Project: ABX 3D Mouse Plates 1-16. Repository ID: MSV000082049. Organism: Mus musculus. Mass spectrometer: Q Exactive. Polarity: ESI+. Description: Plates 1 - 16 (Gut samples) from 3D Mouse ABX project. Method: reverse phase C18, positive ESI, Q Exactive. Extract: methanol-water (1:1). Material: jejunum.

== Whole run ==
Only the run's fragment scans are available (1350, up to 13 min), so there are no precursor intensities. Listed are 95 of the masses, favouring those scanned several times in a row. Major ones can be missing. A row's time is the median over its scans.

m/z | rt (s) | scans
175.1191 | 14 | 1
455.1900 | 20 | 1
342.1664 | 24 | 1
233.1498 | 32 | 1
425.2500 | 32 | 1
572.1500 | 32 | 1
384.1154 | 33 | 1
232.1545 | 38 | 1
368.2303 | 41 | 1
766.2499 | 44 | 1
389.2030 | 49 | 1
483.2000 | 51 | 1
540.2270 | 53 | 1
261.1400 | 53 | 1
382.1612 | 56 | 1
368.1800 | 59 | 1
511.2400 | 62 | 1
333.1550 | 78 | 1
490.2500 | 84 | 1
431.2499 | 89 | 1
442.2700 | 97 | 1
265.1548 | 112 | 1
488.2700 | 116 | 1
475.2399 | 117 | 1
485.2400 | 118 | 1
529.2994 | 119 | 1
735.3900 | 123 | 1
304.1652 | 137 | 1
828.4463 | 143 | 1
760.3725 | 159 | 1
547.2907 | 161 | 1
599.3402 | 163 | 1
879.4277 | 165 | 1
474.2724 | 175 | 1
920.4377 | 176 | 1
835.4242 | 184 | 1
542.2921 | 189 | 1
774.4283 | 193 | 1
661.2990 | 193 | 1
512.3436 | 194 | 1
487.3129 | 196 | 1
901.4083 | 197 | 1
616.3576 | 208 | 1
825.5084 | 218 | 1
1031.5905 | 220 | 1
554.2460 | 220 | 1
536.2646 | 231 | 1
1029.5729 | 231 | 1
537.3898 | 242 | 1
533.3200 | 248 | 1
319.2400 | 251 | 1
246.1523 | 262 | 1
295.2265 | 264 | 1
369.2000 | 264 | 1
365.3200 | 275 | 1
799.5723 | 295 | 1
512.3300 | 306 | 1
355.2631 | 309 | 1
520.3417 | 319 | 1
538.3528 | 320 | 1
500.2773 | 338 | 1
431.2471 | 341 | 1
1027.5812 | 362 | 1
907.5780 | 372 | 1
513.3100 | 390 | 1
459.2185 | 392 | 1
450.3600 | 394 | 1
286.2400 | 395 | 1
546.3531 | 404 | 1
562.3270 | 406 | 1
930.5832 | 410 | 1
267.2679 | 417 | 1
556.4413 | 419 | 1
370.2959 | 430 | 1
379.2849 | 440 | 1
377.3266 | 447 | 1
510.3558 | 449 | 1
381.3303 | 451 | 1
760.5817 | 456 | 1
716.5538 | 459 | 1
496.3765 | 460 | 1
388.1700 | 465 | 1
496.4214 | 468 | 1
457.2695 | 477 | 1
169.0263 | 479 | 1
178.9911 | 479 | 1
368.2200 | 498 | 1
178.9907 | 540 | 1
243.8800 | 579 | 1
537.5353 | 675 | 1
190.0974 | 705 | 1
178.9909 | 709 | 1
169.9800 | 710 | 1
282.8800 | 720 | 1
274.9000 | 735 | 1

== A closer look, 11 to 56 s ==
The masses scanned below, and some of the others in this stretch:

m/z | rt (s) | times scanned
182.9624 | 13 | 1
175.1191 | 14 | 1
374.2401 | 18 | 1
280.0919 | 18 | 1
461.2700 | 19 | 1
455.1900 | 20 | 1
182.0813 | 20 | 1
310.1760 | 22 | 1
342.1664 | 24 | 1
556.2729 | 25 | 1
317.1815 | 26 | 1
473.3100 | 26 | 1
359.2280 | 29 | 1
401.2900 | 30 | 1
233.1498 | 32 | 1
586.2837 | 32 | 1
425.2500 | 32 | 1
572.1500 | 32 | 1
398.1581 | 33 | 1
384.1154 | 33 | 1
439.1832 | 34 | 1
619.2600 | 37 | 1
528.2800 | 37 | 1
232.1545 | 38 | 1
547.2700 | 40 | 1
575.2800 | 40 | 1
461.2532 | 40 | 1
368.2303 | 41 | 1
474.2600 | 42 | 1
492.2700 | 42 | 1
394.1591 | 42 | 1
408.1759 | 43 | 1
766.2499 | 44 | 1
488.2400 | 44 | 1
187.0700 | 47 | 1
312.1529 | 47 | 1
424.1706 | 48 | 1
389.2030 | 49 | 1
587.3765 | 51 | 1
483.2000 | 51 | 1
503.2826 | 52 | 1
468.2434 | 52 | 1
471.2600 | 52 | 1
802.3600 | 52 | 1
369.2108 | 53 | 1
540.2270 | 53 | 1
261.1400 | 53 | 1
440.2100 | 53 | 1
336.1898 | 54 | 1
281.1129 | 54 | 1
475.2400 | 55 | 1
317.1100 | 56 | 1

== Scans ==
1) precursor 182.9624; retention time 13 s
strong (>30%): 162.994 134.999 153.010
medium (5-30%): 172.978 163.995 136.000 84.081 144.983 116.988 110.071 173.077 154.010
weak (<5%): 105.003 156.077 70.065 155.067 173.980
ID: Unknown.

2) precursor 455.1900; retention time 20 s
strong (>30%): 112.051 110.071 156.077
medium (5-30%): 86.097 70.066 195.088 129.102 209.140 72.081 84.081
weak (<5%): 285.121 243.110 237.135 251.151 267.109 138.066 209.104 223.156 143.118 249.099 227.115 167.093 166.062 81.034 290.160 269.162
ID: Fragments with one fitting formula: 156.077 C6H10N3O2+, 112.051 C4H6N3O+, 110.071 C5H8N3+, 86.097 C5H12N+, 70.066 C4H8N+. Often a marker: 110.071 (histidine immonium); isomers are possible.

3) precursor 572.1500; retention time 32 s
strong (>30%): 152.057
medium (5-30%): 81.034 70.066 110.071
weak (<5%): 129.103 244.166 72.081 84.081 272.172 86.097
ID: [M+H]+ of C20H26N7O11P; a weak lead is Cc1cn(C2CC(O)C(COP(=O)(O)OC3CC(n4cnc5c(=O)[nH]c(N)nc54)OC3CO)O2)c(=O)[nH]c1=O or something close to it. Likely class: Pyrimidine nucleotides.
Structure candidates for C20H26N7O11P [M+H]+, most likely first: Cc1cn(C2CC(O)C(COP(=O)(O)OC3CC(n4cnc5c(=O)[nH]c(N)nc54)OC3CO)O2)c(=O)[nH]c1=O (0.15); Cc1cn(C2CC(OP(=O)(O)OCC3OC(n4cnc5c(=O)[nH]c(N)nc54)CC3O)C(CO)O2)c(=O)[nH]c1=O (0.13); other (0.72)

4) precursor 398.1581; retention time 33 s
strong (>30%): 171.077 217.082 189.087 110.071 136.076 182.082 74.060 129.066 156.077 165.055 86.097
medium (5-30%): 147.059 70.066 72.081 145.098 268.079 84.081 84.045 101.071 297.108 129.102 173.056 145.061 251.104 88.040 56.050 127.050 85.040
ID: [M+H]+ of C17H23N3O8; a weak lead is Thr-Asp-Tyr, CC(O)C(N)C(=O)NC(CC(=O)O)C(=O)NC(Cc1ccc(O)cc1)C(=O)O or something close to it. Likely class: Polypeptides.

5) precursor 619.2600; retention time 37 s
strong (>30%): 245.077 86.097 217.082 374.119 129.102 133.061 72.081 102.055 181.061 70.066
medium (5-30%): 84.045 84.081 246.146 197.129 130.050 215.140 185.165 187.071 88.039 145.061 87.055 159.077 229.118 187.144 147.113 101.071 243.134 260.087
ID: Fragments with one fitting formula: 102.055 C4H8NO2+, 86.097 C5H12N+, 84.045 C4H6NO+, 72.081 C4H10N+, 70.066 C4H8N+. Often a marker: 86.097 (leucine or isoleucine immonium), 84.045 (glutamate or glutamine fragment), 70.066 (proline immonium); isomers are possible.

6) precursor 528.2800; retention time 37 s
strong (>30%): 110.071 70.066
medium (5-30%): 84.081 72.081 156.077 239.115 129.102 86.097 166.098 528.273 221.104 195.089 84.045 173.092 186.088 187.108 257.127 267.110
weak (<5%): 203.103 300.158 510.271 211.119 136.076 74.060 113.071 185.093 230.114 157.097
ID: Tentative composition C22H38N7O8+. Another ion of the same compound would help confirm this.

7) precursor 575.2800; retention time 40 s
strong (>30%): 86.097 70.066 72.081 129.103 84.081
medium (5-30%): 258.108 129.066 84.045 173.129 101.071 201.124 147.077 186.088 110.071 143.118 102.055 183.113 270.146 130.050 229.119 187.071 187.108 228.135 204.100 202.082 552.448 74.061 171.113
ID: Tentative composition C27H39N6O8+. The call may need more than this one scan.
Structure candidates for C27H38N6O8 [M+H]+, most likely first: O=C1CCC(C(=O)NCC(=O)N2CCCC2C(=O)N2CCCC2C(=O)N2CCCC2C(=O)N2CCCC2C(=O)O)N1 (in silico) (0.10); other (0.90)

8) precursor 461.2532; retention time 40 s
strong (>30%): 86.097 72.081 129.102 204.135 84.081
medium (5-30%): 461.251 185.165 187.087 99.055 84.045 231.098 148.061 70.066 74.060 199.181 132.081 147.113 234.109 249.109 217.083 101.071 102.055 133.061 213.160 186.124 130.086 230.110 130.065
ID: Fragments with one fitting formula: 99.055 C4H7N2O+, 86.097 C5H12N+, 84.081 C5H10N+, 84.045 C4H6NO+, 72.081 C4H10N+. Often a marker: 86.097 (leucine or isoleucine immonium), 84.081 (lysine or pipecolate immonium), 84.045 (glutamate or glutamine fragment); isomers are possible.

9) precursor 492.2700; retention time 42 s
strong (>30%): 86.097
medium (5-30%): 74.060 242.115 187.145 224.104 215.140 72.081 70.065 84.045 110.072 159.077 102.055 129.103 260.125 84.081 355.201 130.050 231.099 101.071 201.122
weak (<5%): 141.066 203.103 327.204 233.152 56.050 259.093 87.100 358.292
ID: Fragments with one fitting formula: 86.097 C5H12N+, 84.045 C4H6NO+, 74.060 C3H8NO+, 72.081 C4H10N+, 70.065 C4H8N+. Often a marker: 86.097 (leucine or isoleucine immonium); isomers are possible. Formula candidates: C25H38N3O7+, score 0.32.

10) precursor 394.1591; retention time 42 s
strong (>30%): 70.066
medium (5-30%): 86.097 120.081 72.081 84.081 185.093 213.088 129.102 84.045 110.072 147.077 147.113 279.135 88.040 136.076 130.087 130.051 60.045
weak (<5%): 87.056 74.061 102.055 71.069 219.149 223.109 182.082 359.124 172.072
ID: [M+H]+ of C18H23N3O7; a weak lead is Asp-Pro-Tyr, NC(CC(=O)O)C(=O)N1CCCC1C(=O)NC(Cc1ccc(O)cc1)C(=O)O or something close to it.
Structure candidates for C18H23N3O7 [M+H]+, most likely first: Asp-Pro-Tyr, NC(CC(=O)O)C(=O)N1CCCC1C(=O)NC(Cc1ccc(O)cc1)C(=O)O (0.38); Asp-Tyr-Pro, NC(CC(=O)O)C(=O)NC(Cc1ccc(O)cc1)C(=O)N1CCCC1C(=O)O (0.03); other (0.59)

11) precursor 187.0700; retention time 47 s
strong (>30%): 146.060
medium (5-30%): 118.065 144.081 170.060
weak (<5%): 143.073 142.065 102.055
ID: Fragments with one fitting formula: 118.065 C8H8N+.

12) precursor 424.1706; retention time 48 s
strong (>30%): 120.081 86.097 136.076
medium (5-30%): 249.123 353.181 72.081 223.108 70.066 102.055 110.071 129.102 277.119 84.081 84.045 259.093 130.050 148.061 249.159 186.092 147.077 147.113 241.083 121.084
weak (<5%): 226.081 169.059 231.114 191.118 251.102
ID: [M+H]+ of C19H25N3O8; a weak lead is Phe-Glu-Glu, NC(Cc1ccccc1)C(=O)NC(CCC(=O)O)C(=O)NC(CCC(=O)O)C(=O)O or something close to it.
Structure candidates for C19H25N3O8 [M+H]+, most likely first: Phe-Glu-Glu, NC(Cc1ccccc1)C(=O)NC(CCC(=O)O)C(=O)NC(CCC(=O)O)C(=O)O (0.39); Glu-Phe-Glu, NC(CCC(=O)O)C(=O)NC(Cc1ccccc1)C(=O)NC(CCC(=O)O)C(=O)O (0.09); other (0.52)

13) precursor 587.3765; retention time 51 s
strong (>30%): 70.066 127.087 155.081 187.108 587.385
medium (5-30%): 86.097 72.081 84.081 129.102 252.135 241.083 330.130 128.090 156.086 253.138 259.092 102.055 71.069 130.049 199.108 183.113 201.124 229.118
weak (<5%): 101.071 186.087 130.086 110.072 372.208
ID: Fragments with one fitting formula: 127.087 C6H11N2O+, 86.097 C5H12N+, 84.081 C5H10N+, 72.081 C4H10N+, 70.066 C4H8N+. Often a marker: 86.097 (leucine or isoleucine immonium), 84.081 (lysine or pipecolate immonium), 70.066 (proline immonium); isomers are possible. Formula candidates: C27H51N6O8+, score 0.77. The first would be C27H50N6O8 as [M+H]+.

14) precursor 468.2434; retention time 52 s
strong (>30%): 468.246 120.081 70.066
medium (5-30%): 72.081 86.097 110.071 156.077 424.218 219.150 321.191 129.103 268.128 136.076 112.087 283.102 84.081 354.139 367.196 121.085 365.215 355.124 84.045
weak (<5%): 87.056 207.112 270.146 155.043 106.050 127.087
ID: Tentative composition C21H34N5O7+. Another ion of the same compound would help confirm this.

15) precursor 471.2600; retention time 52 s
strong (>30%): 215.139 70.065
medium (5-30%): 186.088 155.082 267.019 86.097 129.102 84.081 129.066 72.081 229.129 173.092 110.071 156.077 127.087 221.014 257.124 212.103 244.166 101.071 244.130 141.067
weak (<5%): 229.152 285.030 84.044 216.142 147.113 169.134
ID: Fragments with one fitting formula: 155.082 C7H11N2O2+, 129.066 C5H9N2O2+, 86.097 C5H12N+, 84.081 C5H10N+, 70.065 C4H8N+. Often a marker: 86.097 (leucine or isoleucine immonium), 70.065 (proline immonium); isomers are possible. Formula candidates: C25H35N4O5+, score 0.14.

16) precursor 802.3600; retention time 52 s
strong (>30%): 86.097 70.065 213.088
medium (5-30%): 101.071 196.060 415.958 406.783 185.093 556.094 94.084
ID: Tentative composition C32H52N9O15+. This scan alone may not settle the call.
Structure candidates for C32H51N9O15 [M+H]+, most likely first: CCC(C)C(NC(=O)C1CCCN1C(=O)C(N)CC(=O)O)C(=O)NC(CCC(N)=O)C(=O)NC(CC(N)=O)C(=O)NC(C(=O)NC(CC(=O)O)C(=O)O)C(C)O (in silico) (0.11); other (0.89)

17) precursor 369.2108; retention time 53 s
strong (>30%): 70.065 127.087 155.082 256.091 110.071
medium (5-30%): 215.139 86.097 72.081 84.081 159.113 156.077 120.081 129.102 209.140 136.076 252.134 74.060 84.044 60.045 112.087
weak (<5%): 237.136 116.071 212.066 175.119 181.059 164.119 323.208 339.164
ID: Fragments with one fitting formula: 155.082 C7H11N2O2+, 127.087 C6H11N2O+, 110.071 C5H8N3+, 86.097 C5H12N+, 70.065 C4H8N+. Often a marker: 110.071 (histidine immonium), 86.097 (leucine or isoleucine immonium), 70.065 (proline immonium); isomers are possible.

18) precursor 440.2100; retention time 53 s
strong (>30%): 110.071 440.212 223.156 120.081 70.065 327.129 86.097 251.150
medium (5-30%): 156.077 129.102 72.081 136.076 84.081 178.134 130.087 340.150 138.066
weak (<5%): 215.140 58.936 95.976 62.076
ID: Fragments with one fitting formula: 156.077 C6H10N3O2+, 120.081 C8H10N+, 110.071 C5H8N3+, 86.097 C5H12N+, 70.065 C4H8N+. Often a marker: 120.081 (phenylalanine immonium), 110.071 (histidine immonium), 86.097 (leucine or isoleucine immonium); isomers are possible.

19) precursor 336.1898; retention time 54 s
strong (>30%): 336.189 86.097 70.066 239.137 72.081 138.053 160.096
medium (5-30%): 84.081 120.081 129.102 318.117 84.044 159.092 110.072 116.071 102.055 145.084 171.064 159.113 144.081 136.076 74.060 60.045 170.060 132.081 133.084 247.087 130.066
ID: Tentative composition C15H27N3NaO4+. Another ion of the same compound would help confirm this.

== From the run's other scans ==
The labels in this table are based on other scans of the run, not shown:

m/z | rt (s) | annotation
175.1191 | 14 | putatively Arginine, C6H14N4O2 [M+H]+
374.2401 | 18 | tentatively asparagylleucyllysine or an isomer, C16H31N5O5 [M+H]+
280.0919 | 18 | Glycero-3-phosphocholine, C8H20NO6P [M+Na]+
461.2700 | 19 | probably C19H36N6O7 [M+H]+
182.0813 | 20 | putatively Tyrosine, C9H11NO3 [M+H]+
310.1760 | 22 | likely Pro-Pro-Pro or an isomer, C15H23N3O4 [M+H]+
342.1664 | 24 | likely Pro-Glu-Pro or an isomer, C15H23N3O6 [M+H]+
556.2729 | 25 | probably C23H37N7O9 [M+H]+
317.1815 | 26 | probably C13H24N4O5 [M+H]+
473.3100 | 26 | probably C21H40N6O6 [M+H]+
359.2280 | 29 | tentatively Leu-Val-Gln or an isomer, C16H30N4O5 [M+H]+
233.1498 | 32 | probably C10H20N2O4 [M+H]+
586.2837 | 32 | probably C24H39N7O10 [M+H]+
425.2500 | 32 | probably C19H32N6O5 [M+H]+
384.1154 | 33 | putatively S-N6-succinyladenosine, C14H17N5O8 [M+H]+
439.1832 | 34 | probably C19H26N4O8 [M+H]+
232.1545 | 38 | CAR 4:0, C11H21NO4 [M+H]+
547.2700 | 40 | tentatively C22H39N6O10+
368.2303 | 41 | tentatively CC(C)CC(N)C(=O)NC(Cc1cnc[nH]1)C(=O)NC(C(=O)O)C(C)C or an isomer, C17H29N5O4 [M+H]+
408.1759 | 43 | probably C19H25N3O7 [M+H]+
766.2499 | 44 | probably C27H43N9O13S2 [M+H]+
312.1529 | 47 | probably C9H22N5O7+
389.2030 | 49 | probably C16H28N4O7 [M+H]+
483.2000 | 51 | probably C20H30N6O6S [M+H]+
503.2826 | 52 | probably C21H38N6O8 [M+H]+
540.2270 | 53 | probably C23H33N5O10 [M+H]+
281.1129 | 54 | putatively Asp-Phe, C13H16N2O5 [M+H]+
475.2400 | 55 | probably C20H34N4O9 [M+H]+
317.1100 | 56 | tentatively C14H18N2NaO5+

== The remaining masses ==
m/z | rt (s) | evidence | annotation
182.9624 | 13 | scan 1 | unlabelled
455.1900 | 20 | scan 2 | unlabelled
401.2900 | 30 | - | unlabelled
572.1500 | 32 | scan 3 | tentatively Cc1cn(C2CC(O)C(COP(=O)(O)OC3CC(n4cnc5c(=O)[nH]c(N)nc54)OC3CO)O2)c(=O)[nH]c1=O or an isomer, C20H26N7O11P [M+H]+
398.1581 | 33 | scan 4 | tentatively Thr-Asp-Tyr or an isomer, C17H23N3O8 [M+H]+
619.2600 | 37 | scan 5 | unlabelled
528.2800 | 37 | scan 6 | tentatively C22H38N7O8+
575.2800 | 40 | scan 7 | tentatively C27H39N6O8+
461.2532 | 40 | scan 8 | unlabelled
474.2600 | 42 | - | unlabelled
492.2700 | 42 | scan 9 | unlabelled
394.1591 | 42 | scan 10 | tentatively Asp-Pro-Tyr or an isomer, C18H23N3O7 [M+H]+
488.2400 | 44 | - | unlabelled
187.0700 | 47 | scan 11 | unlabelled
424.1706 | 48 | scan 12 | tentatively Phe-Glu-Glu or an isomer, C19H25N3O8 [M+H]+
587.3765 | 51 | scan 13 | unlabelled
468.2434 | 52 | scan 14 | tentatively C21H34N5O7+
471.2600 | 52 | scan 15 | unlabelled
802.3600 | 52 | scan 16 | tentatively C32H52N9O15+
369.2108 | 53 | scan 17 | unlabelled
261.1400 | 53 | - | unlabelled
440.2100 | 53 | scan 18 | unlabelled
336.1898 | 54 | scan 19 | tentatively C15H27N3NaO4+